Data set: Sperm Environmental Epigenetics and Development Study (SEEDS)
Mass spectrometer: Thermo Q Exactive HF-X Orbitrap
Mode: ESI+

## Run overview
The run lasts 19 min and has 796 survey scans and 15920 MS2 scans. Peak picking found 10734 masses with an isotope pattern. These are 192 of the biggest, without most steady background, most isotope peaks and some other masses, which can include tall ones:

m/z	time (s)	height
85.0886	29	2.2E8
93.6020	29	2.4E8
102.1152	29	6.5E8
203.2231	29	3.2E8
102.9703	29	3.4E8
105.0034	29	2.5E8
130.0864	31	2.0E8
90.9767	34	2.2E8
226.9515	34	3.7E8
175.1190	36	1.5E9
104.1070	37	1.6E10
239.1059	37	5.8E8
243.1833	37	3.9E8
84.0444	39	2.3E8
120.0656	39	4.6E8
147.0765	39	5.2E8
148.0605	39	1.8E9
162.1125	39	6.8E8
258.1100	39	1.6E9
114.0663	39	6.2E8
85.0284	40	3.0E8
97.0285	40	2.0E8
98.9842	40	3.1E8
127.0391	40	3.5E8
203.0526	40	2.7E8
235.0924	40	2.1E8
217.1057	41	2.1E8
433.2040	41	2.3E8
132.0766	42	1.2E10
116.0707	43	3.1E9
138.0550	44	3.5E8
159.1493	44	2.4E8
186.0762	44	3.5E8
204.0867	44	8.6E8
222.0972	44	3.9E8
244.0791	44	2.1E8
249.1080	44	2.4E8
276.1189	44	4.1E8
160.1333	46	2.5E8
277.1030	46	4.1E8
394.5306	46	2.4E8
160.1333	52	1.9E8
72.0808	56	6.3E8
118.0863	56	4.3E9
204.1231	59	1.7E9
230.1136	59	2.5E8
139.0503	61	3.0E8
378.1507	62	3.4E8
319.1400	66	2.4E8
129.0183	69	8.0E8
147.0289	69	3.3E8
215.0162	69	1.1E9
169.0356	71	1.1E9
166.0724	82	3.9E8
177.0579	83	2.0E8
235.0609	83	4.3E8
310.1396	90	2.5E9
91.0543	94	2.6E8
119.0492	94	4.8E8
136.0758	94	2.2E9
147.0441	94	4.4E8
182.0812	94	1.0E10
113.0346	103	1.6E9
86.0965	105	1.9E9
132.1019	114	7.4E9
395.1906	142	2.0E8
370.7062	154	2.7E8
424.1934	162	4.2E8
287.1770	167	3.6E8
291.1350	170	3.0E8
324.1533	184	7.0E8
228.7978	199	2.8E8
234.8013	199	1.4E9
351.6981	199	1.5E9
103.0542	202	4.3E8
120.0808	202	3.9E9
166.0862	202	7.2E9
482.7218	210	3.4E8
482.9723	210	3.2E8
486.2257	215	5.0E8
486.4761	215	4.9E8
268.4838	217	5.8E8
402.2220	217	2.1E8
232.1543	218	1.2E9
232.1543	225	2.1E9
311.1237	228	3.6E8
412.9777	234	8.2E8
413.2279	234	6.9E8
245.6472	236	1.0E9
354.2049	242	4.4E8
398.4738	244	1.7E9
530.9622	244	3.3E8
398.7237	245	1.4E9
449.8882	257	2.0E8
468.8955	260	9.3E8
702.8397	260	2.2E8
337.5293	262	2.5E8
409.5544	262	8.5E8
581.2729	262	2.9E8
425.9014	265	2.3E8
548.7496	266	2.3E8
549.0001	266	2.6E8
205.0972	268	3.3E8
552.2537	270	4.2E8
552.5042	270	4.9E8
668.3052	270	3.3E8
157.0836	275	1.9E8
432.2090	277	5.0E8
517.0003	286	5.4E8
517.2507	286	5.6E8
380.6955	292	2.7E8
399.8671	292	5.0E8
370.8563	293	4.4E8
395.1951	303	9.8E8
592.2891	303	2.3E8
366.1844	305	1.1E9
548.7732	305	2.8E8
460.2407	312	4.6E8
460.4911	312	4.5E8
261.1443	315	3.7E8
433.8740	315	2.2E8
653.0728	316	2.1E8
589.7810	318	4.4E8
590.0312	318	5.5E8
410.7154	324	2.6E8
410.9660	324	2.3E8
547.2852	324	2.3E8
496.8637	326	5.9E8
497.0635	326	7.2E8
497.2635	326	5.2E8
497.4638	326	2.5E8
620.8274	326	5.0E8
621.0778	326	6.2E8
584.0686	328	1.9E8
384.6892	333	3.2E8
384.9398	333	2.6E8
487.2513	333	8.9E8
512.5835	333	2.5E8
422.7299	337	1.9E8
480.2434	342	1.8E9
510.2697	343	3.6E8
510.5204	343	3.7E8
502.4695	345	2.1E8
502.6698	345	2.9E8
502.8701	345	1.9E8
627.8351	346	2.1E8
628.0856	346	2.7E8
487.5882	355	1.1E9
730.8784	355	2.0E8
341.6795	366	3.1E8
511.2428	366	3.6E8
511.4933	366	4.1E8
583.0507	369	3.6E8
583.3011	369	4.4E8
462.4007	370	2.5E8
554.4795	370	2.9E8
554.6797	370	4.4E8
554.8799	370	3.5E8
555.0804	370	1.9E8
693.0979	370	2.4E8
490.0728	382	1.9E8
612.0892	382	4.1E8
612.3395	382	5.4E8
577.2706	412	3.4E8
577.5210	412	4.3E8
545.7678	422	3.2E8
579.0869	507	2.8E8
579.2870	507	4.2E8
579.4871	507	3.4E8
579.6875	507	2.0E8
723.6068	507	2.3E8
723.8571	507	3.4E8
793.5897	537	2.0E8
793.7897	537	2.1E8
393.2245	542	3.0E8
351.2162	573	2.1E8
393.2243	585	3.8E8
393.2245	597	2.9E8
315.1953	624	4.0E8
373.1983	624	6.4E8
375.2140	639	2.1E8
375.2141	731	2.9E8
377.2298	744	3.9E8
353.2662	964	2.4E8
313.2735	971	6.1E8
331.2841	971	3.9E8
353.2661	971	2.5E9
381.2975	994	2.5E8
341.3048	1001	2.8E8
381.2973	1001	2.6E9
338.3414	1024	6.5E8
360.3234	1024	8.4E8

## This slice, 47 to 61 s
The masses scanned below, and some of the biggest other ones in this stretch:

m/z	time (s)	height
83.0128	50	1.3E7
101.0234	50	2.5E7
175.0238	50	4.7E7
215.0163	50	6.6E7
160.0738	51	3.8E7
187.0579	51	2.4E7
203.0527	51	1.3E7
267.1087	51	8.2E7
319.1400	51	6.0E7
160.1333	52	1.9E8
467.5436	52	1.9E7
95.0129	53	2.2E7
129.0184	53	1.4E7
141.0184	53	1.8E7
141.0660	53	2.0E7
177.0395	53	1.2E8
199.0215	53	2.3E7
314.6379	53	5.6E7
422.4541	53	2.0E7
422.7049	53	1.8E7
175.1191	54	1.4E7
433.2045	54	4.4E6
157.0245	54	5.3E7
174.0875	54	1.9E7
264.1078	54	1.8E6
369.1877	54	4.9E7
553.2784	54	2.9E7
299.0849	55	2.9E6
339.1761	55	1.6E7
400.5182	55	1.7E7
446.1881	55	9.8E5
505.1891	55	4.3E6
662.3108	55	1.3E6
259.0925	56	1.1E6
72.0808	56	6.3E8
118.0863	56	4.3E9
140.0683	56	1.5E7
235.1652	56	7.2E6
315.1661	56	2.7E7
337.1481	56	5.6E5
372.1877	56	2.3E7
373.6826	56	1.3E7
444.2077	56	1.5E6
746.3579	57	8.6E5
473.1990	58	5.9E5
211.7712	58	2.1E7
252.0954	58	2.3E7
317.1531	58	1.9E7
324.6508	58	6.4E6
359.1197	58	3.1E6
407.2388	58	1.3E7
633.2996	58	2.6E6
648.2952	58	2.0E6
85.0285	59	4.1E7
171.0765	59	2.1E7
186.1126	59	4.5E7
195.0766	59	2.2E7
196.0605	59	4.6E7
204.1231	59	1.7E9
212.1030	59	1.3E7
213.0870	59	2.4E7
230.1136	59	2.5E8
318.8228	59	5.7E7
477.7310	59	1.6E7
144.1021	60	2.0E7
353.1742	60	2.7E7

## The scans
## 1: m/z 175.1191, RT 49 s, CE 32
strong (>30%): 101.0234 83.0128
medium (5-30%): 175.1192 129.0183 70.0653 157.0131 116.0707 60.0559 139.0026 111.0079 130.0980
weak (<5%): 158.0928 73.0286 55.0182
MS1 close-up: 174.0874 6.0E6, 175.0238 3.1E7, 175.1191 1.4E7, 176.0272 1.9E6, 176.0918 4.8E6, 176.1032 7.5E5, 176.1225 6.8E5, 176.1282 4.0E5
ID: Ion formula C6H15N4O2+; adduct and structure open. May be an in-source fragment. The spectrum may be mixed.

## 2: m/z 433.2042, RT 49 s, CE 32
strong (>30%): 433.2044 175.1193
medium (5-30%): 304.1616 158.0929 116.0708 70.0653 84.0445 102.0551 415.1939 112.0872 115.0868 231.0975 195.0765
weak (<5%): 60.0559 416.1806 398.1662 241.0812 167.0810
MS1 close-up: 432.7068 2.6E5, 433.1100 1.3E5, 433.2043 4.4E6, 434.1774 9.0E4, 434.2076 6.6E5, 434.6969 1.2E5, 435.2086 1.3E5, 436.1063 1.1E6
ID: C16H29N6O8+; most likely C16H28N6O8 as [M+H]+. No structure assigned. Estimated probability 1.00. Class: Polypeptides.
Peak assignments: 433.2044 C16H29N6O8+ (precursor); 415.1939 C16H27N6O7+ (loss of H2O); 398.1662 C16H24N5O7+ (loss of H2O + NH3); 304.1616 C11H22N5O5+; 231.0975 C9H15N2O5+; 195.0765 C9H11N2O3+; 175.1193 C6H15N4O2+; 167.0810 C8H11N2O2+; 158.0929 C6H12N3O2+; 116.0708 C5H10NO2+; 115.0868 C5H11N2O+; 112.0872 C5H10N3+; 102.0551 C4H8NO2+; 84.0445 C4H6NO+; 70.0653 C4H8N+
Structure candidates for C16H28N6O8 [M+H]+, most likely first: glutamylglutamylarginine, NC(N)=NCCCC(NC(=O)C(CCC(=O)O)NC(=O)C(N)CCC(=O)O)C(=O)O (43%); not listed (57%)

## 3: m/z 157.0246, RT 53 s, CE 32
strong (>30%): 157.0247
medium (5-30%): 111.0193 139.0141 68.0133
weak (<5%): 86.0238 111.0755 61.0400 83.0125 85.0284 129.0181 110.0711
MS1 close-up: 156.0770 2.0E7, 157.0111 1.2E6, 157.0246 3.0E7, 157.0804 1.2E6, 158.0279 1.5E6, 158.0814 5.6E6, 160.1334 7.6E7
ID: Orotic acid, C5H4N2O4, [M+H]+, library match (level 2). SMILES O=C(O)c1cc(O)nc(O)n1 No standard was run, so an isomer is possible.
Peak assignments: 157.0247 C5H5N2O4+ (precursor); 139.0141 C5H3N2O3+ (loss of H2O); 111.0193 C4H3N2O2+ (loss of CH2O2); 86.0238 C3H4NO2+ (loss of C2HNO2); 68.0133 C3H2NO+ (loss of C2H3NO3)

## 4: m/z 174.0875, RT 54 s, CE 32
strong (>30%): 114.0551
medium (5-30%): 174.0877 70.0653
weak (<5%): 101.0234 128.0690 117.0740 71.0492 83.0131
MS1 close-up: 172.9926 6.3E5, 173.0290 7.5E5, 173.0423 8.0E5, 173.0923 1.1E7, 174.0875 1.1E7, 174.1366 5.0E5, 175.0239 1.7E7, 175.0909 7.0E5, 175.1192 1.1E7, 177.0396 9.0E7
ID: Ion formula C6H12N3O3+; adduct and structure open. Estimated probability 0.99.
Peak assignments: 174.0877 C6H12N3O3+ (precursor); 114.0551 C5H8NO2+ (loss of CH4N2O); 70.0653 C4H8N+
Structure candidates for C6H11N3O3 [M+H]+, most likely first: 2-oxoarginine, N=C(N)NCCCC(=O)C(=O)O (41%); not listed (59%)

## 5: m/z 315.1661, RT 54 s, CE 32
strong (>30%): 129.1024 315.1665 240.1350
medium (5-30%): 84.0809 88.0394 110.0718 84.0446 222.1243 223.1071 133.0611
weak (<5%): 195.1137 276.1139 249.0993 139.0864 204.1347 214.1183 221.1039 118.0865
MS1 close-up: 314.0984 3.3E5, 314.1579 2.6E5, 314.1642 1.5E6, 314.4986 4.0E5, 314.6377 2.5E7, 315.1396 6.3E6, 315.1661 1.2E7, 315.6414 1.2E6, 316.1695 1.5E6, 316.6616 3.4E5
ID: Ion formula C13H23N4O5+; adduct and structure open. Estimated probability 0.94.
Peak assignments: 315.1665 C13H23N4O5+ (precursor); 240.1350 C11H18N3O3+ (loss of C2H5NO2); 223.1071 C11H15N2O3+ (loss of C2H8N2O2); 222.1243 C11H16N3O2+ (loss of C2H7NO3); 195.1137 C10H15N2O2+; 133.0611 C4H9N2O3+; 129.1024 C6H13N2O+; 110.0718 C5H8N3+; 88.0394 C3H6NO2+; 84.0809 C5H10N+; 84.0446 C4H6NO+
Structure candidates, most likely first: Glu-Lys-Gly, NCCCCC(NC(=O)C(N)CCC(=O)O)C(=O)NCC(=O)O as [M+H-H2O]+ (18%); NCCCCC(NC(=O)C1CCC(=O)N1)C(=O)NCC(=O)O as [M+H]+ (in silico) (4%); not listed (78%)

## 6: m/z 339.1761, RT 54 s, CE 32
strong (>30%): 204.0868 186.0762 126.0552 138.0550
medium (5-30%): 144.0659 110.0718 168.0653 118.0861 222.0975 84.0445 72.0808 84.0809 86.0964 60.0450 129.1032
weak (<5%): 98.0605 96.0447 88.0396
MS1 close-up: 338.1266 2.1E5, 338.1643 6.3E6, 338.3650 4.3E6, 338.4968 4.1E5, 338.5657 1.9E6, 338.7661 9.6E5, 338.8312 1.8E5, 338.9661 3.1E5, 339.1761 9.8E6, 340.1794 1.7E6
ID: Candidate ion formulas, none certain: C13H27N2O8+, score 0.78. Assuming C13H27N2O8+: assigned ions: 222.0975 C8H16NO6+, 204.0868 C8H14NO5+, 186.0762 C8H12NO4+, 168.0653 C8H10NO3+, 144.0659 C6H10NO3+, 138.0550 C7H8NO2+, 129.1032 C6H13N2O+, 126.0552 C6H8NO2+, 118.0861 C5H12NO2+, 98.0605 C5H8NO+, 86.0964 C5H12N+, 84.0809 C5H10N+, 84.0445 C4H6NO+, 72.0808 C4H10N+, 60.0450 C2H6NO+.

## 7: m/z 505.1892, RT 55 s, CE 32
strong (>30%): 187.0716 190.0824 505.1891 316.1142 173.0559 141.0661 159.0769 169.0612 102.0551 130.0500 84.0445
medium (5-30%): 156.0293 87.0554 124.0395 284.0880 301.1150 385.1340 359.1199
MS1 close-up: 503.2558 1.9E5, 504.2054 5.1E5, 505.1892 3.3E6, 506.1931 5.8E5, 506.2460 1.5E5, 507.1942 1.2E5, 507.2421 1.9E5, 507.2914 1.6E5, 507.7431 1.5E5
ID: C18H29N6O11+; most likely C18H28N6O11 as [M+H]+. No structure assigned. Estimated probability 1.00. Class: Polypeptides.
Peak assignments: 505.1891 C18H29N6O11+ (precursor); 359.1199 C13H19N4O8+; 316.1142 C12H18N3O7+; 301.1150 C11H17N4O6+; 284.0880 C11H14N3O6+; 190.0824 C6H12N3O4+; 187.0716 C7H11N2O4+; 173.0559 C6H9N2O4+; 169.0612 C7H9N2O3+; 159.0769 C6H11N2O3+; 156.0293 C6H6NO4+; 141.0661 C6H9N2O2+; 130.0500 C5H8NO3+; 124.0395 C6H6NO2+; 102.0551 C4H8NO2+; 87.0554 C3H7N2O+; 84.0445 C4H6NO+
Structure candidates for C18H28N6O11 [M+H]+, most likely first: NC(=O)CC(NC(=O)C(CCC(=O)O)NC(=O)CNC(=O)CCC(N)C(=O)O)C(=O)NCC(=O)O (in silico) (12%); not listed (88%)

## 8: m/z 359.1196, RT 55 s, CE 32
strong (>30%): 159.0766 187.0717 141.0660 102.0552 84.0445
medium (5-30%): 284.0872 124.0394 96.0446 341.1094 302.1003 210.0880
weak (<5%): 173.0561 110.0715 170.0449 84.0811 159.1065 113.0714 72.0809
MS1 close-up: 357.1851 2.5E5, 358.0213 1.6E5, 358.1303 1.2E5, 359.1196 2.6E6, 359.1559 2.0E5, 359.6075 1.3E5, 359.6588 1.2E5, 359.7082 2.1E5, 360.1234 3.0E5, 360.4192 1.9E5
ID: Ion formula C13H19N4O8+; adduct and structure open. Estimated probability 0.94.
Peak assignments: 341.1094 C13H17N4O7+ (loss of H2O); 284.0872 C11H14N3O6+ (loss of C2H5NO2); 210.0880 C9H12N3O3+; 187.0717 C7H11N2O4+; 173.0561 C6H9N2O4+; 170.0449 C7H8NO4+; 159.0766 C6H11N2O3+; 141.0660 C6H9N2O2+; 124.0394 C6H6NO2+; 110.0715 C5H8N3+; 102.0552 C4H8NO2+; 96.0446 C5H6NO+; 84.0811 C5H10N+; 84.0445 C4H6NO+
Structure candidates for C13H20N4O9 [M+H-H2O]+, most likely first: NCC(=O)NC(CCC(=O)O)C(=O)NC(CC(=O)O)C(=O)NCC(=O)O (in silico) (15%); not listed (85%)

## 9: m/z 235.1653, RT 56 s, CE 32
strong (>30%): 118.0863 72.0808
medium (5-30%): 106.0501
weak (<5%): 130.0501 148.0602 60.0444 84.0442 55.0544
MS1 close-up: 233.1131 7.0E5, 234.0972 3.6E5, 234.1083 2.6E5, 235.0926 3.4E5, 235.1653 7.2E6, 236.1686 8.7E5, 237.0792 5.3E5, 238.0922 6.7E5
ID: Ion formula C10H23N2O4+; adduct and structure open. Estimated probability 1.00. Class: Carboxylic acids and derivatives.
Peak assignments: 118.0863 C5H12NO2+; 106.0501 C3H8NO3+; 72.0808 C4H10N+

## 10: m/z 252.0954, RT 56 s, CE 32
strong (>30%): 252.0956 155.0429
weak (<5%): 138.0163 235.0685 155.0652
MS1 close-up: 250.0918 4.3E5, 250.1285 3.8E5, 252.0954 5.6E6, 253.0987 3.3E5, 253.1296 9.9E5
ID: [M+Na]+ of C9H15N3O4; probably prolylasparagine, NC(=O)CC(NC(=O)C1CCCN1)C(=O)O or a near isomer. Estimated probability 0.75.
Peak assignments: 252.0956 C9H15N3NaO4+ (precursor); 155.0429 C4H8N2NaO3+ (loss of C5H7NO); 138.0163 C4H5NNaO3+

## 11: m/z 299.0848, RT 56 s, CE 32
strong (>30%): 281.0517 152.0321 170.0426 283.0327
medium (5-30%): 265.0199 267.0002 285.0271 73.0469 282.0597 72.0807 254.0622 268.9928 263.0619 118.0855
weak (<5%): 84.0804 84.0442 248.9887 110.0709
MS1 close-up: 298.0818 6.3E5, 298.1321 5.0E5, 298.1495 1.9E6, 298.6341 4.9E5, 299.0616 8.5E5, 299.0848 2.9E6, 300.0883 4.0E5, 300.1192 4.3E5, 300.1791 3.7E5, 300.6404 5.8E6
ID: Tentatively .gamma.-Glutamyl-L-glutamic Acid, NC(CCC(=O)NC(CCC(=O)O)C(=O)O)C(=O)O (C10H16N2O7, [M+Na]+). Estimated probability 0.56. Class: Carboxylic acids and derivatives.
Peak assignments: 282.0597 C10H13NNaO7+ (loss of NH3); 170.0426 C5H9NNaO4+; 152.0321 C5H7NNaO3+; 118.0855 C5H12NO2+; 84.0804 C5H10N+; 84.0442 C4H6NO+; 72.0807 C4H10N+
Structure candidates for C10H16N2O7 [M+Na]+, most likely first: .gamma.-Glutamyl-L-glutamic Acid, NC(CCC(=O)NC(CCC(=O)O)C(=O)O)C(=O)O (56%); CC(=O)NC(CO)C(=O)NC(CCC(=O)O)C(=O)O (in silico) (5%); Glu-glu, NC(CCC(=O)O)C(=O)NC(CCC(=O)O)C(=O)O (5%); not listed (34%)

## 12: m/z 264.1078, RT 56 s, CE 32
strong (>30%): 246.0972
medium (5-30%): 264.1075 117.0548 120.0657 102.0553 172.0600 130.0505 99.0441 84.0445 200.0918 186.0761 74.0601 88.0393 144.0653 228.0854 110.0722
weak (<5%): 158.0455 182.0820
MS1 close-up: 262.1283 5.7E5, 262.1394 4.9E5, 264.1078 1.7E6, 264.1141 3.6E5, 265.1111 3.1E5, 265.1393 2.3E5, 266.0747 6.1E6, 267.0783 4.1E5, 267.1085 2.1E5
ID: C10H18NO7+; most likely C10H17NO7 as [M+H]+. No structure assigned. Estimated probability 0.91.
Peak assignments: 264.1075 C10H18NO7+ (precursor); 246.0972 C10H16NO6+ (loss of H2O); 200.0918 C9H14NO4+ (loss of CH2O2 + H2O); 186.0761 C8H12NO4+ (loss of C2H6O3); 182.0820 C9H12NO3+; 172.0600 C7H10NO4+ (loss of C3H8O3); 158.0455 C6H8NO4+; 144.0653 C6H10NO3+; 130.0505 C5H8NO3+; 120.0657 C4H10NO3+; 117.0548 C5H9O3+; 102.0553 C4H8NO2+; 99.0441 C5H7O2+; 88.0393 C3H6NO2+; 84.0445 C4H6NO+; 74.0601 C3H8NO+

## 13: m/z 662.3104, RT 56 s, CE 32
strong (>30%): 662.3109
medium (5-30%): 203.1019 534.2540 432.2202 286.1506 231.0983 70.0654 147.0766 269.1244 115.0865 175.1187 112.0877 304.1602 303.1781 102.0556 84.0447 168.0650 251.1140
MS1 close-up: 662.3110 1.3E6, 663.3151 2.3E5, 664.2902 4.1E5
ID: Small ions: 147.0766 C5H11N2O3+, 115.0865 C5H11N2O+, 102.0556 C4H8NO2+, 84.0447 C4H6NO+, 70.0654 C4H8N+.

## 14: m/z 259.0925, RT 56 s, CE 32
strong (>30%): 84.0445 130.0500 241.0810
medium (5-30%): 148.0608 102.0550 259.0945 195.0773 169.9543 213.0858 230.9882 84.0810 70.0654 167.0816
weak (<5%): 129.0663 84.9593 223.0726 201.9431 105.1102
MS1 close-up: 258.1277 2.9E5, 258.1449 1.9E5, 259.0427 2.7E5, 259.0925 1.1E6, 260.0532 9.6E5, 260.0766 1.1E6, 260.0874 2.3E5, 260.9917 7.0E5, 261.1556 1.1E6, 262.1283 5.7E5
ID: Ion formula C10H15N2O6+; adduct and structure open. Estimated probability 1.00. Class: Carboxylic acids and derivatives.
Peak assignments: 259.0945 C10H15N2O6+ (precursor); 195.0773 C9H11N2O3+ (loss of CH2O2 + H2O); 167.0816 C8H11N2O2+ (loss of C2H4O4); 148.0608 C5H10NO4+; 130.0500 C5H8NO3+; 102.0550 C4H8NO2+; 84.0810 C5H10N+; 84.0445 C4H6NO+; 70.0654 C4H8N+

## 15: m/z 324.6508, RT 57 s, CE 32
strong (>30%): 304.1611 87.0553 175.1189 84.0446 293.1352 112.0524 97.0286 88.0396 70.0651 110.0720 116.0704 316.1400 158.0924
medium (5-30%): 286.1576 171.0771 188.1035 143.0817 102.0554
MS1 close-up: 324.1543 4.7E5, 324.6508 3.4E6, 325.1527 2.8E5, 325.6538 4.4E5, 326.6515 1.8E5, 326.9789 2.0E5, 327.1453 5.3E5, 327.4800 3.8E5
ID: Small ions: 116.0704 C5H10NO2+, 102.0554 C4H8NO2+, 97.0286 C5H5O2+, 88.0396 C3H6NO2+, 87.0553 C3H7N2O+, 84.0446 C4H6NO+, 70.0651 C4H8N+.

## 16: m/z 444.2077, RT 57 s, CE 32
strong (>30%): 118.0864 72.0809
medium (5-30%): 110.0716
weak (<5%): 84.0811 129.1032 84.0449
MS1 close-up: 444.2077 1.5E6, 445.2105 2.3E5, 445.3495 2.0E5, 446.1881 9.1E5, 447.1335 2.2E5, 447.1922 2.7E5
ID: Small ions: 118.0864 C5H12NO2+, 110.0716 C5H8N3+, 72.0809 C4H10N+.

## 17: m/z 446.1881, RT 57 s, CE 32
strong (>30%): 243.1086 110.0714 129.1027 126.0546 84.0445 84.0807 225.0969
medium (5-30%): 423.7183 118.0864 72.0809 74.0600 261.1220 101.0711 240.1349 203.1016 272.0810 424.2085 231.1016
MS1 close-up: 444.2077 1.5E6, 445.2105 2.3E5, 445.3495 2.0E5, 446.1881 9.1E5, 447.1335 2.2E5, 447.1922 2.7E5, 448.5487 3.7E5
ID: C17H28N5O9+; most likely C17H27N5O9 as [M+H]+. No structure assigned. Estimated probability 0.98. Class: Carboxylic acids and derivatives.
Peak assignments: 243.1086 C9H15N4O4+; 240.1349 C11H18N3O3+; 231.1016 C14H15O3+; 225.0969 C8H17O7+; 129.1027 C6H13N2O+; 126.0546 C6H8NO2+; 118.0864 C5H12NO2+; 110.0714 C5H8N3+; 101.0711 C4H9N2O+; 84.0807 C5H10N+; 84.0445 C4H6NO+; 74.0600 C3H8NO+; 72.0809 C4H10N+
Structure candidates for C17H27N5O9 [M+H]+, most likely first: CC(=O)NC1C(OCC(NC(=O)C(N)Cc2cnc[nH]2)C(=O)O)OC(CO)C(O)C1O (in silico) (11%); CC(=O)NC1C(OCC(N)C(=O)NC(Cc2cnc[nH]2)C(=O)O)OC(CO)C(O)C1O (in silico) (5%); not listed (84%)

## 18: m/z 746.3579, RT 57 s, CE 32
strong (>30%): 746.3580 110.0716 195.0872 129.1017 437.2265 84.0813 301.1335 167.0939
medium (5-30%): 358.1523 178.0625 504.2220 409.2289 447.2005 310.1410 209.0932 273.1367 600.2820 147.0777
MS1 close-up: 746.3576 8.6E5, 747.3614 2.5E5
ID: Small ions: 110.0716 C5H8N3+, 84.0813 C5H10N+.

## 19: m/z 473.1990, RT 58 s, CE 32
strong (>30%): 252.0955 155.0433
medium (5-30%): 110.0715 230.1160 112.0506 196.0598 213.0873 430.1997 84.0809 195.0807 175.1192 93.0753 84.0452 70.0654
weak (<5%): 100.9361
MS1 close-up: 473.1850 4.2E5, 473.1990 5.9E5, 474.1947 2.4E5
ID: Small ions: 112.0506 C4H6N3O+, 110.0715 C5H8N3+, 84.0809 C5H10N+, 70.0654 C4H8N+.

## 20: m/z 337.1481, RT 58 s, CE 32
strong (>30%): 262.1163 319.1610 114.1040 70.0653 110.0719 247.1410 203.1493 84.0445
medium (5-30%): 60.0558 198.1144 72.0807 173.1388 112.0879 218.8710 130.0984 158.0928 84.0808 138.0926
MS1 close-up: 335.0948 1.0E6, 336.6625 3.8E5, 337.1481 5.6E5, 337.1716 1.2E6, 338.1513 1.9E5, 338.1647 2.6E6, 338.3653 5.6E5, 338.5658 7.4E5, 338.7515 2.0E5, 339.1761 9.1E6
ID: Ion formula C13H22N4NaO5+; adduct and structure open. Another ion of the same compound would help confirm this. Estimated probability 0.92.
Peak assignments: 262.1163 C11H17N3NaO3+ (loss of C2H5NO2); 158.0928 C6H12N3O2+; 130.0984 C5H12N3O+; 112.0879 C5H10N3+; 110.0719 C5H8N3+; 84.0808 C5H10N+; 84.0445 C4H6NO+; 72.0807 C4H10N+; 70.0653 C4H8N+

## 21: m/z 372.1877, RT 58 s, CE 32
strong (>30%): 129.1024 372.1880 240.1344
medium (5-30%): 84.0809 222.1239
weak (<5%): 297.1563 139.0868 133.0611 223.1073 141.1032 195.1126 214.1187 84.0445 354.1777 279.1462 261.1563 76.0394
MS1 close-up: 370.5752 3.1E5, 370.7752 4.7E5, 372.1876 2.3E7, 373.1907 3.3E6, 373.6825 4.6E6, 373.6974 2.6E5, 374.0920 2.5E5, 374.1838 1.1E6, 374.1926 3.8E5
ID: C15H26N5O6+; most likely C15H25N5O6 as [M+H]+. No structure assigned. Estimated probability 0.97. Class: Polypeptides.
Peak assignments: 372.1880 C15H26N5O6+ (precursor); 297.1563 C13H21N4O4+ (loss of C2H5NO2); 240.1344 C11H18N3O3+; 222.1239 C11H16N3O2+; 139.0868 C7H11N2O+; 129.1024 C6H13N2O+; 84.0809 C5H10N+
Structure candidates for C15H25N5O6 [M+H]+, most likely first: NCCCCC(NC(=O)C1CCC(=O)N1)C(=O)NCC(=O)NCC(=O)O (in silico) (20%); not listed (80%)

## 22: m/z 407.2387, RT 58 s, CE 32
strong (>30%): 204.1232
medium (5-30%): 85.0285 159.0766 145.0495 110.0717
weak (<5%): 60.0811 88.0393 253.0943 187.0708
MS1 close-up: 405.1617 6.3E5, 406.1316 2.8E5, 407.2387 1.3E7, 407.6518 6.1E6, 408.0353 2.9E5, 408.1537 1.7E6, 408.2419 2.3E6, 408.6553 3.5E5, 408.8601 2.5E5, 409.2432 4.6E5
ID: Ion formula C18H35N2O8+; adduct and structure open. Estimated probability 0.97.
Peak assignments: 204.1232 C9H18NO4+; 159.0766 C6H11N2O3+; 145.0495 C6H9O4+; 85.0285 C4H5O2+

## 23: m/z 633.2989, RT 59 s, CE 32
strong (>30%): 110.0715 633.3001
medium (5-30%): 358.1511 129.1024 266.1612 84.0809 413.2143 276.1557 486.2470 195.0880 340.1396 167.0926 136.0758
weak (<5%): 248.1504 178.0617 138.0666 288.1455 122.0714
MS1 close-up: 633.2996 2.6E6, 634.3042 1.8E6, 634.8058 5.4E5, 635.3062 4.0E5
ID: Small ions: 167.0926 C7H11N4O+, 136.0758 C8H10NO+, 129.1024 C6H13N2O+, 110.0715 C5H8N3+, 84.0809 C5H10N+.

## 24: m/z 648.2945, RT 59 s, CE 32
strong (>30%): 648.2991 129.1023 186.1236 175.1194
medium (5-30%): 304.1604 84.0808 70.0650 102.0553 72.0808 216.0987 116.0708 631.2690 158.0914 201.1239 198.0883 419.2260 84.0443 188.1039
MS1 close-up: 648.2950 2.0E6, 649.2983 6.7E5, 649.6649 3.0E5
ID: C24H42N9O12+; most likely C24H41N9O12 as [M+H]+. No structure assigned. Estimated probability 0.93. Class: Polypeptides. This scan alone may not settle the call.
Peak assignments: 648.2991 C24H42N9O12+ (precursor); 631.2690 C24H39N8O12+ (loss of NH3); 419.2260 C16H31N6O7+; 304.1604 C9H20N8O4+•; 201.1239 C9H17N2O3+; 198.0883 C8H12N3O3+; 188.1039 C7H14N3O3+; 186.1236 C8H16N3O2+; 175.1194 C6H15N4O2+; 129.1023 C6H13N2O+; 116.0708 C5H10NO2+; 102.0553 C4H8NO2+; 84.0808 C5H10N+; 84.0443 C4H6NO+; 72.0808 C4H10N+; 70.0650 C4H8N+
Structure candidates for C24H41N9O12 [M+H]+, most likely first: CC(O)C(NC(=O)C(N)CC(N)=O)C(=O)NC(CCC(=O)O)C(=O)NC(CCC(=O)O)C(=O)NC(CCCNC(=N)N)C(=O)O (in silico) (12%); not listed (88%)

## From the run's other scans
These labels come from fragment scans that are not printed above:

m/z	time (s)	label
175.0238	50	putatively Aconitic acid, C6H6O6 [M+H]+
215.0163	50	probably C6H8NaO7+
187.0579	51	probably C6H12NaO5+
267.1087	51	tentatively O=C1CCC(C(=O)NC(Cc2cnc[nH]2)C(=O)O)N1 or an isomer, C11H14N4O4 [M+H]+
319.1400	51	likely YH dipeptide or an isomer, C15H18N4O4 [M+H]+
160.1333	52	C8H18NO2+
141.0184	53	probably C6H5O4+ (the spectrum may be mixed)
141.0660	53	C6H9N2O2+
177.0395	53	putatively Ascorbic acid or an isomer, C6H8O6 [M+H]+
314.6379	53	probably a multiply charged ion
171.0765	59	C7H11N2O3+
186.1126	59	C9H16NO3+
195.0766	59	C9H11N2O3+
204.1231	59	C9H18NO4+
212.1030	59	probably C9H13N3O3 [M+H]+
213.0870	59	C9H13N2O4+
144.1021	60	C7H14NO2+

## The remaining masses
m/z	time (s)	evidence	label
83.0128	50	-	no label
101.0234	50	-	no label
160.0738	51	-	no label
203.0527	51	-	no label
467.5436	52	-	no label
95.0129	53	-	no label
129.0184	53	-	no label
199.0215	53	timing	probably [M+Na]+ of the molecule that gives 177.0395 (putatively Ascorbic acid or an isomer)
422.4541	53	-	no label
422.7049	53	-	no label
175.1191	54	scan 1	probably C6H15N4O2+ (the spectrum may be mixed)
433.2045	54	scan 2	probably C16H28N6O8 [M+H]+
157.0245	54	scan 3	putatively Orotic acid, C5H4N2O4 [M+H]+
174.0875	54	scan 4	C6H12N3O3+
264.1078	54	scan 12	probably C10H17NO7 [M+H]+
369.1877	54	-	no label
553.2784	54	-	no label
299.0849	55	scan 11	tentatively .gamma.-Glutamyl-L-glutamic Acid, C10H16N2O7 [M+Na]+
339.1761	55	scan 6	no label
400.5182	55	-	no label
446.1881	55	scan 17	probably C17H27N5O9 [M+H]+
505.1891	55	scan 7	probably C18H28N6O11 [M+H]+
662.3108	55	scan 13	no label
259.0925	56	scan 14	C10H15N2O6+
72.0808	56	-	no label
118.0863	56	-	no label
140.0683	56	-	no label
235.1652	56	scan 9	C10H23N2O4+
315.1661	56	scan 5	C13H23N4O5+
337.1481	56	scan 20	probably C13H22N4NaO5+
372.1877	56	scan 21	probably C15H25N5O6 [M+H]+
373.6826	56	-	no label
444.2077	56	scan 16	no label
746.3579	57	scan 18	no label
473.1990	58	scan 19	no label
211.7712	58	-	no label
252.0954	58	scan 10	likely prolylasparagine or an isomer, C9H15N3O4 [M+Na]+
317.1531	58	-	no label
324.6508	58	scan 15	no label
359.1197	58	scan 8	C13H19N4O8+
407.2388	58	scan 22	C18H35N2O8+
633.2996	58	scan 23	no label
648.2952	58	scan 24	probably C24H41N9O12 [M+H]+
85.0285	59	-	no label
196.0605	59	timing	probably [M+H-NH3]+ of the molecule that gives 213.0870 (C9H12N2O4)
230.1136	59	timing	probably [M+H]+ of the molecule that gives 252.0954 (likely prolylasparagine or an isomer)
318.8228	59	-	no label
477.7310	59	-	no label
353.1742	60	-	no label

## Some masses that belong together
- At 53 s, 2 masses probably come from one molecule, putatively Ascorbic acid or an isomer (C6H8O6): 177.0395 [M+H]+ and 199.0215 [M+Na]+.
- At 58 s, 2 masses probably come from one molecule, likely prolylasparagine or an isomer (C9H15N3O4): 252.0954 [M+Na]+ and 230.1136 [M+H]+.
- At 59 s, 2 masses probably come from one molecule, C9H12N2O4: 213.0870 [M+H]+ and 196.0605 [M+H-NH3]+.